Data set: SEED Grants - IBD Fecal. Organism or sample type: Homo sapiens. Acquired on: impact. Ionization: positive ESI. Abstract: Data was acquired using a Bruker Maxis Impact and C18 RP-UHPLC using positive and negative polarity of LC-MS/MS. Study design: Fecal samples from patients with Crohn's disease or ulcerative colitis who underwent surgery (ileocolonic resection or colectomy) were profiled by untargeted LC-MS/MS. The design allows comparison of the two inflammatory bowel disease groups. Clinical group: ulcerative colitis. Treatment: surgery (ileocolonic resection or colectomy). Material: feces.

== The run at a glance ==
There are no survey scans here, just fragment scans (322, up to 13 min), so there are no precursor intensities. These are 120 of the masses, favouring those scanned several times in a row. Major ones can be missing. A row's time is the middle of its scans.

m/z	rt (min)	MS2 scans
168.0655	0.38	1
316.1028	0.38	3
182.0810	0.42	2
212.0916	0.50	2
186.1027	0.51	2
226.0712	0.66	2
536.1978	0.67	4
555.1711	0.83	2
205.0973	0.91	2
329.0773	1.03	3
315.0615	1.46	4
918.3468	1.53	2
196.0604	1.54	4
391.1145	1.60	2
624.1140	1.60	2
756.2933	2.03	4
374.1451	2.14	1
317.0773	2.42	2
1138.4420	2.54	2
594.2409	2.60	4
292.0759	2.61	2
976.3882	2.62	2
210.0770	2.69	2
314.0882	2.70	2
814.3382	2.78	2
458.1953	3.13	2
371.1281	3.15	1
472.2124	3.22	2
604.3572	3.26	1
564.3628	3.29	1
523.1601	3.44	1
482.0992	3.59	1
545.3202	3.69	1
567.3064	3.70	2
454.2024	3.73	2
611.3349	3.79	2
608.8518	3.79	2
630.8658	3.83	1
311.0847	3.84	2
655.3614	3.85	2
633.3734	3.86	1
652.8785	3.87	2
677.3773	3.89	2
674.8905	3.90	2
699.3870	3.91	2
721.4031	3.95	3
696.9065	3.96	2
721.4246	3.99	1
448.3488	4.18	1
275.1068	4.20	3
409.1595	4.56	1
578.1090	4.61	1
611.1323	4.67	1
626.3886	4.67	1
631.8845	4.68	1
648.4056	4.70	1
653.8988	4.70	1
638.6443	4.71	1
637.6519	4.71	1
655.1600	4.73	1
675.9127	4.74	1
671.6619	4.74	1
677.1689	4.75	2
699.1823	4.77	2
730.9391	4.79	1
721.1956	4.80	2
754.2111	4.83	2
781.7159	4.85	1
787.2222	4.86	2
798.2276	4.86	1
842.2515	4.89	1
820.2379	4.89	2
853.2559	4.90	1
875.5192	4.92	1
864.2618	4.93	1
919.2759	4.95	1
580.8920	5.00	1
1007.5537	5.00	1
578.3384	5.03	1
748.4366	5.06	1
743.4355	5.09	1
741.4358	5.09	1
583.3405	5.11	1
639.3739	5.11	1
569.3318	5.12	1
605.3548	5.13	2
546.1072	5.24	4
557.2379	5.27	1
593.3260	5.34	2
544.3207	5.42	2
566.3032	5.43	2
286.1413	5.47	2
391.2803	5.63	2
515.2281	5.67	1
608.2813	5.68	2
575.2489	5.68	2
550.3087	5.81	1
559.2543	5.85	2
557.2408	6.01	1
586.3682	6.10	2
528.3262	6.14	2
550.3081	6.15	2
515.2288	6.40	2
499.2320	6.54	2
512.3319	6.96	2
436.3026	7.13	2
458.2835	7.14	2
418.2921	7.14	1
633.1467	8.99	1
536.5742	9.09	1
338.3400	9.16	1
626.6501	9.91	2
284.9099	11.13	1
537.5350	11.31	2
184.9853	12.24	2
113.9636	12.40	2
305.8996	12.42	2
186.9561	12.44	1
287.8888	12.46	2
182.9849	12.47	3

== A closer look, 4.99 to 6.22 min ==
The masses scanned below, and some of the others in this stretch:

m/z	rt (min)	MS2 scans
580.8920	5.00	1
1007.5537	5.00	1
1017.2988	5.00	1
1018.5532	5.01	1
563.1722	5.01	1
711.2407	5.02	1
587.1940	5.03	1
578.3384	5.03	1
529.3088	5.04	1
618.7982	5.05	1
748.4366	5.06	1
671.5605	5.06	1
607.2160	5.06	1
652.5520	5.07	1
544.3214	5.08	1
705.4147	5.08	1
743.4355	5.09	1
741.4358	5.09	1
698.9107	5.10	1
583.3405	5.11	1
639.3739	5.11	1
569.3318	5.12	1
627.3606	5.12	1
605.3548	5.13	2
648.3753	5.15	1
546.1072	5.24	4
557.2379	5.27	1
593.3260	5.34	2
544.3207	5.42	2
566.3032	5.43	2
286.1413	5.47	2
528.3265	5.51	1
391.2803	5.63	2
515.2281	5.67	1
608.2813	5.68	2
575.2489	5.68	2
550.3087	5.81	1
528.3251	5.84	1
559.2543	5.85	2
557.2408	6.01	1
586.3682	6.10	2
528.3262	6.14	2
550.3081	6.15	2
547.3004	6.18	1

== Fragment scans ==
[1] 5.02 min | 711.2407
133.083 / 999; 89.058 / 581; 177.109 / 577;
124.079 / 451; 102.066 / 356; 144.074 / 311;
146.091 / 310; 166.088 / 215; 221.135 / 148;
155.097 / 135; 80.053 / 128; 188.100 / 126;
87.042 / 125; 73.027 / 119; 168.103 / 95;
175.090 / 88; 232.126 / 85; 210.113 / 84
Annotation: Small ions: 146.091 C5H12N3O2+, 87.042 C4H7O2+, 73.027 C3H5O2+. No formula scored well. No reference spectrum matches.

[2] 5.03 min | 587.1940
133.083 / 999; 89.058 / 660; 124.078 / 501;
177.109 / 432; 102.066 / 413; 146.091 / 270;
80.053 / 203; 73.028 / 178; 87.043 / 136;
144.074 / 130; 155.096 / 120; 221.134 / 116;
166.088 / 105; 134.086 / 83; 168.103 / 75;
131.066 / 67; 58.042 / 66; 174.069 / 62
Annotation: Small ions: 146.091 C5H12N3O2+, 87.043 C4H7O2+, 73.028 C3H5O2+. No formula scored well. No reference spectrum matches.

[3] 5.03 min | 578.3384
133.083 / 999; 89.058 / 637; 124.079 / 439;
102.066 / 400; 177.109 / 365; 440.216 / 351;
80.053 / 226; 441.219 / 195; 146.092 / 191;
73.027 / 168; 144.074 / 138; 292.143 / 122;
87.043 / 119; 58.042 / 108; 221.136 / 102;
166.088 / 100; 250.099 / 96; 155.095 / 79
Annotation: Small ions: 89.058 C4H9O2+, 87.043 C4H7O2+, 73.027 C3H5O2+. Commonly read as 89.058 (polyethylene glycol unit), though other structures fit. No formula scored well. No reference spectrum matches.

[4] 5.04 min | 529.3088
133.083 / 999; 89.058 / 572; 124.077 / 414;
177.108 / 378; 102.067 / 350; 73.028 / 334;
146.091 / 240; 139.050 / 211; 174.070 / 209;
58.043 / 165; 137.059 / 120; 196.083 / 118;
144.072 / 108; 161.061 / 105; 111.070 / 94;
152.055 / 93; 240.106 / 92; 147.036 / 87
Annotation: Small ions: 146.091 C5H12N3O2+, 124.077 C7H10NO+, 89.058 C4H9O2+, 73.028 C3H5O2+. Commonly read as 89.058 (polyethylene glycol unit), though other structures fit. No formula scored well. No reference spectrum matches.

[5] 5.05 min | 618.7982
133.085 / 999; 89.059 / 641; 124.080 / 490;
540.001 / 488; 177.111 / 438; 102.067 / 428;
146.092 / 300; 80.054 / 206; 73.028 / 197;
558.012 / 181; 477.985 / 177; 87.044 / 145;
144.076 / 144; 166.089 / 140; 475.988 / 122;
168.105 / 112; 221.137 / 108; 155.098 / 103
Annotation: Small ions: 144.076 C5H10N3O2+, 89.059 C4H9O2+, 87.044 C4H7O2+, 73.028 C3H5O2+. Commonly read as 89.059 (polyethylene glycol unit), though other structures fit. No formula scored well. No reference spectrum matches.

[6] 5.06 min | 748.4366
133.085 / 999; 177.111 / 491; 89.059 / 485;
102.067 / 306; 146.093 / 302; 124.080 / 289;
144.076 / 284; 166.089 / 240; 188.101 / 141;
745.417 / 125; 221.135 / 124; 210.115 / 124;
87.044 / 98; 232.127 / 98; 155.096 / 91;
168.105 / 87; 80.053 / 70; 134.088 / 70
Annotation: Small ions: 89.059 C4H9O2+, 87.044 C4H7O2+. Commonly read as 89.059 (polyethylene glycol unit), though other structures fit. No formula scored well. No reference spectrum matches.

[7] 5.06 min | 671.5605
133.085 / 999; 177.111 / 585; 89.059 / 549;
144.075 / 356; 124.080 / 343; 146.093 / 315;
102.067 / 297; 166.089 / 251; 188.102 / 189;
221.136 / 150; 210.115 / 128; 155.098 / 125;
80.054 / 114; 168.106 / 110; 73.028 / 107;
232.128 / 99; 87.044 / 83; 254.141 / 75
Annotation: Small ions: 144.075 C5H10N3O2+, 89.059 C4H9O2+, 87.044 C4H7O2+, 73.028 C3H5O2+. Commonly read as 89.059 (polyethylene glycol unit), though other structures fit. No formula scored well. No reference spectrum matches.

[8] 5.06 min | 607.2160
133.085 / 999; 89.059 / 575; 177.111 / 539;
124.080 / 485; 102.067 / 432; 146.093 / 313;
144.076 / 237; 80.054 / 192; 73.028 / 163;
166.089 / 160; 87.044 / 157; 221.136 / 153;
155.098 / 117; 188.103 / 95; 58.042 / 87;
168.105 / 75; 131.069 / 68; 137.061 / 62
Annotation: Small ions: 137.061 C8H9O2+, 89.059 C4H9O2+, 87.044 C4H7O2+, 73.028 C3H5O2+. Commonly read as 89.059 (polyethylene glycol unit), though other structures fit. No formula scored well. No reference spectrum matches.

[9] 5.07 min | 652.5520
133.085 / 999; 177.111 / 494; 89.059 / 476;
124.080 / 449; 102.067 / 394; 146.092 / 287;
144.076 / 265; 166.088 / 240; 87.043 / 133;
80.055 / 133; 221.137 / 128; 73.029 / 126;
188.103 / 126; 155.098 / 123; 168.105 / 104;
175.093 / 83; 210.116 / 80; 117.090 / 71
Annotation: Small ions: 144.076 C5H10N3O2+, 89.059 C4H9O2+, 87.043 C4H7O2+, 73.029 C3H5O2+. Commonly read as 89.059 (polyethylene glycol unit), though other structures fit. No formula scored well. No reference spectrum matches.

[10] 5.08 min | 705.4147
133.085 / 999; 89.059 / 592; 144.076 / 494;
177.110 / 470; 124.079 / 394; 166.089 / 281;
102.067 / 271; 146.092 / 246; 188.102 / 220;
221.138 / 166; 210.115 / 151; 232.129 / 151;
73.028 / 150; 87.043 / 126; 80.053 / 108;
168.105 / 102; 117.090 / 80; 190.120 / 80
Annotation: Small ions: 144.076 C5H10N3O2+, 89.059 C4H9O2+, 87.043 C4H7O2+, 73.028 C3H5O2+. Commonly read as 89.059 (polyethylene glycol unit), though other structures fit. No formula scored well. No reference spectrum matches.

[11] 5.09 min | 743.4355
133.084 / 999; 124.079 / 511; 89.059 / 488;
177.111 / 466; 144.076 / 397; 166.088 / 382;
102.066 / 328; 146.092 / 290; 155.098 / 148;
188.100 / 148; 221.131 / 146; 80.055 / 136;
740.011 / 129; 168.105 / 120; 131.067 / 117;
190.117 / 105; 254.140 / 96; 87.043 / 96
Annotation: Small ions: 144.076 C5H10N3O2+, 89.059 C4H9O2+, 87.043 C4H7O2+. Commonly read as 89.059 (polyethylene glycol unit), though other structures fit. No formula scored well. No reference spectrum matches.

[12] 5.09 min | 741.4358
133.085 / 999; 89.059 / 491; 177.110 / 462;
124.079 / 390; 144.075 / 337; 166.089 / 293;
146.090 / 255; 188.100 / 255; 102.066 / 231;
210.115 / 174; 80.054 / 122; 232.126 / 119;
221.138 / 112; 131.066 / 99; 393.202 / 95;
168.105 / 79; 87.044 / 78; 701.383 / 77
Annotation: Small ions: 144.075 C5H10N3O2+, 89.059 C4H9O2+, 87.044 C4H7O2+. Commonly read as 89.059 (polyethylene glycol unit), though other structures fit. No formula scored well. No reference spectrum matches.

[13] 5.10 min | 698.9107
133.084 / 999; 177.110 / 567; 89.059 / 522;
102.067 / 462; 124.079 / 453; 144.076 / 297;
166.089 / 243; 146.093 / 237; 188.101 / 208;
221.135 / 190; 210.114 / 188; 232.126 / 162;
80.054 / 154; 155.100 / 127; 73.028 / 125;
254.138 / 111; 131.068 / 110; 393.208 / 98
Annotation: Small ions: 89.059 C4H9O2+, 73.028 C3H5O2+. Commonly read as 89.059 (polyethylene glycol unit), though other structures fit. No formula scored well. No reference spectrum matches.

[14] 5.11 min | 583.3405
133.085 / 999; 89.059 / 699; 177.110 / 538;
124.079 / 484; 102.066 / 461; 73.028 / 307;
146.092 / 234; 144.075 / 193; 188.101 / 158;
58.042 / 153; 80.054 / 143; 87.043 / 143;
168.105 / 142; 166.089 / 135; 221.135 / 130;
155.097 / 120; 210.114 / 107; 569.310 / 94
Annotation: Small ions: 89.059 C4H9O2+, 87.043 C4H7O2+, 73.028 C3H5O2+. Commonly read as 89.059 (polyethylene glycol unit), though other structures fit. No formula scored well. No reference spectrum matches.

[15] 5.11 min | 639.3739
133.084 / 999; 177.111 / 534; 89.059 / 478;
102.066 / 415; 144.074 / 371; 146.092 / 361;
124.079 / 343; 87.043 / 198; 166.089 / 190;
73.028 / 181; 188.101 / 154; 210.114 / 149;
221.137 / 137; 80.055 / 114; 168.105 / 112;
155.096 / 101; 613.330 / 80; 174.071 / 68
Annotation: Small ions: 89.059 C4H9O2+, 87.043 C4H7O2+, 73.028 C3H5O2+. Commonly read as 89.059 (polyethylene glycol unit), though other structures fit. No formula scored well. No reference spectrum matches.

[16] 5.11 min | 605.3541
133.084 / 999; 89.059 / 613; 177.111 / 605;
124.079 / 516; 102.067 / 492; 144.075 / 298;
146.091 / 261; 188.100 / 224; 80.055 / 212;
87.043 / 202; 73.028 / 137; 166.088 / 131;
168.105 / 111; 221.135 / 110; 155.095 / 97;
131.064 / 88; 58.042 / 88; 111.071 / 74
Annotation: Tentative composition C28H54NaO12+. The call may need more than this one scan.

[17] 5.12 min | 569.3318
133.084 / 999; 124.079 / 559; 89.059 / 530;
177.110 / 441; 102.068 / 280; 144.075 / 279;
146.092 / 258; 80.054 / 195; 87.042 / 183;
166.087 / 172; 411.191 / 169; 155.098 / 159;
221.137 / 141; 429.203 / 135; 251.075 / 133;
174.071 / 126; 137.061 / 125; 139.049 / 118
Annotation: Tentative composition C26H45N6O8+. The call may need more than this one scan.
Fragment ions: 89.059 C4H9O2+ | 139.049 C6H7N2O2+ | 146.092 C5H12N3O2+ | 166.087 C9H12NO2+ | 411.191 C23H27N2O5+ | 429.203 C23H29N2O6+

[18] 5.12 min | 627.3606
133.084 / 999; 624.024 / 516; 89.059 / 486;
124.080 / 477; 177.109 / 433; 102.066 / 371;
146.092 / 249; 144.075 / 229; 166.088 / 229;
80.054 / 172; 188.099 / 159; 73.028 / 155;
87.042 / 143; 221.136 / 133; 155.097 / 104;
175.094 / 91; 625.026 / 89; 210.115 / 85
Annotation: Small ions: 144.075 C5H10N3O2+, 89.059 C4H9O2+, 87.042 C4H7O2+, 73.028 C3H5O2+. Commonly read as 89.059 (polyethylene glycol unit), though other structures fit. No formula scored well. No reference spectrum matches.

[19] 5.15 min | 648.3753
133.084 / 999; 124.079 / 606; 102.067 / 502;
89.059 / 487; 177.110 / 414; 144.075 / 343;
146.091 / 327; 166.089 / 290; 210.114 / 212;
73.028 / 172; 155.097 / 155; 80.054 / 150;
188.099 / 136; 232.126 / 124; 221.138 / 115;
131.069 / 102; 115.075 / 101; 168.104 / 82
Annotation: Small ions: 146.091 C5H12N3O2+, 89.059 C4H9O2+, 73.028 C3H5O2+. Commonly read as 89.059 (polyethylene glycol unit), though other structures fit. No formula scored well. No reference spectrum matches.

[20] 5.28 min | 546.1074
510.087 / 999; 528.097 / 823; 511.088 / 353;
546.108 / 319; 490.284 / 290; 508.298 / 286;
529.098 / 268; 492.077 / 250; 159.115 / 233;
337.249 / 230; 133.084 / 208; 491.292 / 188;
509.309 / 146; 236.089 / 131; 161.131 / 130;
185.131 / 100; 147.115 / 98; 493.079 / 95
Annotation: Mass differences fit H2O to 528.097, 2 H2O to 510.087, 3 H2O to 492.077. No formula scored well. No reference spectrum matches.

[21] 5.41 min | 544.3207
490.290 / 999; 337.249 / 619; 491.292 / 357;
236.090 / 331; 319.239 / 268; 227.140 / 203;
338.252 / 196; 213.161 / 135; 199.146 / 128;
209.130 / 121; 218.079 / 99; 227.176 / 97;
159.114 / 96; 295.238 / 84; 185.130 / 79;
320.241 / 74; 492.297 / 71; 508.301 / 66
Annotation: Likely formula C31H45NO7 ([M+H]+, ion C31H46NO7+).
Chance of each structure for C31H45NO7 [M+H]+: CC(CCC(=O)Nc1ccc(O)c(C(=O)O)c1)C1CCC2C3C(O)CC4CC(O)CCC4(C)C3CC(O)C12C (in silico) 19% | other 81%
Fragment ions: 199.146 C15H19+ | 209.130 C16H17+ | 236.090 C12H14NO4+ | 319.239 C24H31+ | 508.301 C31H42NO5+ (loss of 2 H2O)

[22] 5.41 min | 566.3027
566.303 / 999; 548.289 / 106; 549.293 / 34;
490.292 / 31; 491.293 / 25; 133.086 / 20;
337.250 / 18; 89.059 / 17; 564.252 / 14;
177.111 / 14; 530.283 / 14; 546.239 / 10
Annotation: Appears at about the same time as scan 21, and together they fit one molecule, C31H45NO7, as [M+H]+ there and [M+Na]+ here. That would make the ion C31H45NNaO7+.

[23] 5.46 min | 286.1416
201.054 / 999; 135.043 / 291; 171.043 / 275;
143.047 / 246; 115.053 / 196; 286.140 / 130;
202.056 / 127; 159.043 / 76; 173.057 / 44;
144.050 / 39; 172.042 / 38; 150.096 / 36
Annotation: [M+H]+ of Piperine (C17H19NO3); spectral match. O=C(C=CC=Cc1ccc2c(c1)OCO2)N1CCCCC1 A positional isomer or stereoisomer could give the same spectrum.
Fragment ions: 115.053 C9H7+ | 135.043 C8H7O2+ | 159.043 C10H7O2+ | 171.043 C11H7O2+ | 201.054 C12H9O3+ (loss of C5H11N)

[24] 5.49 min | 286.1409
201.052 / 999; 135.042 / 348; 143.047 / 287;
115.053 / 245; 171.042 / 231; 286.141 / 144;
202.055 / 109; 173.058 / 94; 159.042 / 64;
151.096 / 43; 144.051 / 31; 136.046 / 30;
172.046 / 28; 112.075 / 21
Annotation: No formula scored well. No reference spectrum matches.

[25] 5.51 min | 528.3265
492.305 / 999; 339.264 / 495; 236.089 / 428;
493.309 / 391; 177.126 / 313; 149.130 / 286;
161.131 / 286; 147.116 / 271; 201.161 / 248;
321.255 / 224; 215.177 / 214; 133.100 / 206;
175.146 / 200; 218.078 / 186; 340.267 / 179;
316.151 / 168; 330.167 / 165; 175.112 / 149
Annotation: Mass differences fit 2 H2O to 492.305. No formula scored well. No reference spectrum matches.

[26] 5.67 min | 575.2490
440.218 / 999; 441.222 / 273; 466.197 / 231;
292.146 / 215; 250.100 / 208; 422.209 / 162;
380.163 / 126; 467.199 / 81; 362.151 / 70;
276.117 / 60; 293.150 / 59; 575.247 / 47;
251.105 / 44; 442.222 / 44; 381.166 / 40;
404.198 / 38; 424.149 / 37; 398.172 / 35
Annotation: [M+H]+ of C33H35FN2O6: para-Hydroxyatorvastatin, CC(C)c1c(C(=O)Nc2ccc(O)cc2)c(-c2ccccc2)c(-c2ccc(F)cc2)n1CCC(O)CC(O)CC(=O)O, or an isomer much like it.
Chance of each structure for C33H35FN2O6 [M+H]+: para-Hydroxyatorvastatin, CC(C)c1c(C(=O)Nc2ccc(O)cc2)c(-c2ccccc2)c(-c2ccc(F)cc2)n1CCC(O)CC(O)CC(=O)O 42% | ortho-Hydroxyatorvastatin, CC(C)c1c(C(=O)Nc2ccccc2O)c(-c2ccccc2)c(-c2ccc(F)cc2)n1CCC(O)CC(O)CC(=O)O 12% | other 46%
Fragment ions: 276.117 C19H15FN+ | 466.197 C30H28NO4+

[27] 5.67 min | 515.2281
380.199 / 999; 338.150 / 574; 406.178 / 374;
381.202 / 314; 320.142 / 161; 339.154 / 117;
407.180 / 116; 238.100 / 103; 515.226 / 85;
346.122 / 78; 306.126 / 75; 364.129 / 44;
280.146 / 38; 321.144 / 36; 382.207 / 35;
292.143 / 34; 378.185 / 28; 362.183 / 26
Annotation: Tentative composition C31H32FN2O4+.
Chance of each structure for C31H31FN2O4 [M+H]+: CC(C)c1c(C(=O)Nc2ccc(O)cc2)c(-c2ccccc2)c(-c2ccc(F)cc2)n1CCCCC(=O)O (in silico) 20% | other 80%
Fragment ions: 238.100 C16H13FN+ | 346.122 C22H17FNO2+

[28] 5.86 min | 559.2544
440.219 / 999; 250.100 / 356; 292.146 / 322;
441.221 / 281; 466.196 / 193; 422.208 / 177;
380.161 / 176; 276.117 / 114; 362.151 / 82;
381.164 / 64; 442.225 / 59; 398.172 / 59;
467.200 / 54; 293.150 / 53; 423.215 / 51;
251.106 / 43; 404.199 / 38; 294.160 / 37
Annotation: Likely formula C33H35FN2O5 ([M+H]+, ion C33H36FN2O5+).
Fragment ions: 276.117 C19H15FN+ | 398.172 C26H24NO3+ | 423.215 C26H31O5+ | 466.196 C30H28NO4+ (loss of C3H8FNO)

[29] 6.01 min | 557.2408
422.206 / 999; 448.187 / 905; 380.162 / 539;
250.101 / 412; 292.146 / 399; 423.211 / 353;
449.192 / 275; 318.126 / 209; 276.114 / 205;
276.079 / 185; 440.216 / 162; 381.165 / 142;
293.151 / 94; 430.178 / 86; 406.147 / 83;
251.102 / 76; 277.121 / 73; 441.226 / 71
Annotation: Likely formula C33H33FN2O5 ([M+H]+, ion C33H34FN2O5+).
Chance of each structure for C33H33FN2O5 [M+H]+: P-Hydroxyatorvastatin lactone, CC(C)c1c(C(=O)Nc2ccc(O)cc2)c(-c2ccccc2)c(-c2ccc(F)cc2)n1CCC1CC(O)CC(=O)O1 14% | O-Hydroxyatorvastatin lactone, CC(C)c1c(C(=O)Nc2ccccc2O)c(-c2ccccc2)c(-c2ccc(F)cc2)n1CCC1CC(O)CC(=O)O1 9% | CC(C)c1c(C(=O)Nc2ccc(O)cc2)c(-c2ccccc2)c(-c2ccc(F)cc2)n1CCC(O)CC=CC(=O)O (in silico) 6% | other 71%
Fragment ions: 250.101 C17H13FN+

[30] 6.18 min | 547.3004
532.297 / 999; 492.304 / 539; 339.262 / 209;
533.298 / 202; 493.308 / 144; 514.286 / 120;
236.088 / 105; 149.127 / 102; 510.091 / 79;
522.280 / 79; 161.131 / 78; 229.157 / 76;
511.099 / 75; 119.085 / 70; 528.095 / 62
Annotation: Small ions: 149.127 C6H17N2O2+, 119.085 C9H11+. No formula scored well. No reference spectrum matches.

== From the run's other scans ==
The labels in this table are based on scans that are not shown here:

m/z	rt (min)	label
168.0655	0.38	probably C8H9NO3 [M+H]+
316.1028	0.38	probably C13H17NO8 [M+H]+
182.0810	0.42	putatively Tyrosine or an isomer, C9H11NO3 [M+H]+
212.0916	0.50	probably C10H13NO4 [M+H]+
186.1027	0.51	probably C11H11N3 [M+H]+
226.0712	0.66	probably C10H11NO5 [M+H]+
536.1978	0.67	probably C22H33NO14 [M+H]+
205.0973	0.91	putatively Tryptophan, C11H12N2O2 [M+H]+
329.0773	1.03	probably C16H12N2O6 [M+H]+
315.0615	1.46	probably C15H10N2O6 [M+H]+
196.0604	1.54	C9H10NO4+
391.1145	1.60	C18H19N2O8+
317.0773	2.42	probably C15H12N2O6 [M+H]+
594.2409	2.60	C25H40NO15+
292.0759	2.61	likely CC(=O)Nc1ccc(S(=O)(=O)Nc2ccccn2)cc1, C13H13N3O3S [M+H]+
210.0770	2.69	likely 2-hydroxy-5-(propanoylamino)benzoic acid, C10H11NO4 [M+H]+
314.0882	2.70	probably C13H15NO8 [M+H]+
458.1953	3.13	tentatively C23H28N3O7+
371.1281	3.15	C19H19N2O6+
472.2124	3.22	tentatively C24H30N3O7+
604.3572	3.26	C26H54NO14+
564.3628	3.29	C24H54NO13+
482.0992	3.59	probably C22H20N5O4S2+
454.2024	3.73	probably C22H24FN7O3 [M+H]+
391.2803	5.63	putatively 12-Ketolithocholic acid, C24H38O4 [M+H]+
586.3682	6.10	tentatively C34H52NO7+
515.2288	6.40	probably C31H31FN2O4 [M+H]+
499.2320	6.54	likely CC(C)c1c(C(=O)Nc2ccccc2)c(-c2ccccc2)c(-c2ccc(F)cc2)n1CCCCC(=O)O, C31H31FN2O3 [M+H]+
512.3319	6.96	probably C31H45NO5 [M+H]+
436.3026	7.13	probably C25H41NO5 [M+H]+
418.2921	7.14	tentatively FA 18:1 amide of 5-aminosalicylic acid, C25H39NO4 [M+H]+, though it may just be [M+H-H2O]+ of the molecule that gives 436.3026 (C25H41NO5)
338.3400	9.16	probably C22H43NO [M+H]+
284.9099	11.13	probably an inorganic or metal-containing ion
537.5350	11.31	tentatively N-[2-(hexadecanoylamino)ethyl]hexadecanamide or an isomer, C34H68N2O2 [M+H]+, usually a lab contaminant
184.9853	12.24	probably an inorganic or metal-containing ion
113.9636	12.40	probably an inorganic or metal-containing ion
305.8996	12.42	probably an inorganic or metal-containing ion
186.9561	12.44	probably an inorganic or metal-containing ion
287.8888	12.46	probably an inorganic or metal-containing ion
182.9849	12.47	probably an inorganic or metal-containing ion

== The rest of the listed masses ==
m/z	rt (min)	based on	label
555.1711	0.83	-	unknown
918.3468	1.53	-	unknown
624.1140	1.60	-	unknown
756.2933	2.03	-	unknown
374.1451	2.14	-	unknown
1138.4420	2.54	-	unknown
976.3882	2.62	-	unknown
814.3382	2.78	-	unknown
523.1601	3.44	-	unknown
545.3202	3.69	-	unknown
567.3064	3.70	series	probably a PEG-type polymer or detergent, one of a series 44.026 Da apart in neutral mass
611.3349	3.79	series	probably a PEG-type polymer or detergent, one of a series 44.026 Da apart in neutral mass
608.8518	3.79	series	probably a PEG-type polymer or detergent, one of a series 44.026 Da apart in neutral mass
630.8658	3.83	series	probably a PEG-type polymer or detergent, one of a series 44.026 Da apart in neutral mass
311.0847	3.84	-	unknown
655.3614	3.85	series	probably a PEG-type polymer or detergent, one of a series 44.026 Da apart in neutral mass
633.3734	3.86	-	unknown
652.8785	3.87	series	probably a PEG-type polymer or detergent, one of a series 44.026 Da apart in neutral mass
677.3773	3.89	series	probably a PEG-type polymer or detergent, one of a series 44.026 Da apart in neutral mass
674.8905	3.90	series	probably a PEG-type polymer or detergent, one of a series 44.026 Da apart in neutral mass
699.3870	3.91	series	probably a PEG-type polymer or detergent, one of a series 44.026 Da apart in neutral mass
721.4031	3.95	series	probably a PEG-type polymer or detergent, one of a series 44.026 Da apart in neutral mass
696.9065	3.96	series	probably a PEG-type polymer or detergent, one of a series 44.026 Da apart in neutral mass
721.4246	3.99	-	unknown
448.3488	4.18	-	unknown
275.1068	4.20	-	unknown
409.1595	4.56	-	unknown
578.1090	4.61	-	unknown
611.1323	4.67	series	probably a PEG-type polymer or detergent, one of a series 44.026 Da apart in neutral mass
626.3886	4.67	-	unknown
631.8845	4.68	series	probably a PEG-type polymer or detergent, one of a series 44.026 Da apart in neutral mass
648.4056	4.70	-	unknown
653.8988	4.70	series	probably a PEG-type polymer or detergent, one of a series 44.026 Da apart in neutral mass
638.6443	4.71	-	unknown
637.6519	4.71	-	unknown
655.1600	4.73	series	probably a PEG-type polymer or detergent, one of a series 44.026 Da apart in neutral mass
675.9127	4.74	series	probably a PEG-type polymer or detergent, one of a series 44.026 Da apart in neutral mass
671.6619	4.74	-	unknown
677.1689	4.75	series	probably a PEG-type polymer or detergent, one of a series 44.026 Da apart in neutral mass
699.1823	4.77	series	probably a PEG-type polymer or detergent, one of a series 44.026 Da apart in neutral mass
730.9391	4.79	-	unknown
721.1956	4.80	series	probably a PEG-type polymer or detergent, one of a series 44.026 Da apart in neutral mass
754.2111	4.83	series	probably a PEG-type polymer or detergent, one of a series 44.026 Da apart in neutral mass
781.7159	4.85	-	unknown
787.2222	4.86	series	probably a PEG-type polymer or detergent, one of a series 44.026 Da apart in neutral mass
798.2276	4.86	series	probably a PEG-type polymer or detergent, one of a series 44.026 Da apart in neutral mass
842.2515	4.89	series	probably a PEG-type polymer or detergent, one of a series 44.026 Da apart in neutral mass
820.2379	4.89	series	probably a PEG-type polymer or detergent, one of a series 44.026 Da apart in neutral mass
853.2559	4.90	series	probably a PEG-type polymer or detergent, one of a series 44.026 Da apart in neutral mass
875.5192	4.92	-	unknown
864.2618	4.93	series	probably a PEG-type polymer or detergent, one of a series 44.026 Da apart in neutral mass
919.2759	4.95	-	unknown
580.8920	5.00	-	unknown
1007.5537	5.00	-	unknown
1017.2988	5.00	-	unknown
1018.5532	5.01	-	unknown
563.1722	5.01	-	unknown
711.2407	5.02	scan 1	unknown
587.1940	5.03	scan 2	unknown
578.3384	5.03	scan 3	unknown
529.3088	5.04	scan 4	unknown
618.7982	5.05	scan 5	unknown
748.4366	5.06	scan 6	unknown
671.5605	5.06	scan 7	unknown
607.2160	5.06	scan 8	unknown
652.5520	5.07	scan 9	unknown
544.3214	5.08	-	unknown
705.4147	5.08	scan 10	unknown
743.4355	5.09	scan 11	unknown
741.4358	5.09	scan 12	unknown
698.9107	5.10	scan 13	unknown
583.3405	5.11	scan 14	unknown
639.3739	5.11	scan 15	unknown
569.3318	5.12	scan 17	tentatively C26H45N6O8+
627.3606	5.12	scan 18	unknown
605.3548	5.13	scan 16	tentatively C28H54NaO12+
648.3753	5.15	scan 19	unknown
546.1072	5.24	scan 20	unknown
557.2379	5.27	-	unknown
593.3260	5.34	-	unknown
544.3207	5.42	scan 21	probably C31H45NO7 [M+H]+
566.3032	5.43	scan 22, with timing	probably [M+Na]+ of the molecule that gives 544.3207 (C31H45NO7)
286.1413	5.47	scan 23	putatively Piperine, C17H19NO3 [M+H]+
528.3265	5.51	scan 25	unknown
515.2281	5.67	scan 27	tentatively C31H32FN2O4+
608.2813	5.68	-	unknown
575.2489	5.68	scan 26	para-Hydroxyatorvastatin or an isomer, C33H35FN2O6 [M+H]+
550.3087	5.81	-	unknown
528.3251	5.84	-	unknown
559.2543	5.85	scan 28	probably C33H35FN2O5 [M+H]+
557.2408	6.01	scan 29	probably C33H33FN2O5 [M+H]+
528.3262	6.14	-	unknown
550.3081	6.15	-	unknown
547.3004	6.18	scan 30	unknown
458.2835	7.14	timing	probably [M+Na]+ of the molecule that gives 436.3026 (C25H41NO5)
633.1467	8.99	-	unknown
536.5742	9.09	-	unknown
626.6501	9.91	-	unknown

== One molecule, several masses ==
- At 5.42 min, 2 masses probably come from one molecule, C31H45NO7: 544.3207 [M+H]+ and 566.3032 [M+Na]+.
- At 7.13 min, 2 masses probably come from one molecule, C25H41NO5: 436.3026 [M+H]+ and 458.2835 [M+Na]+.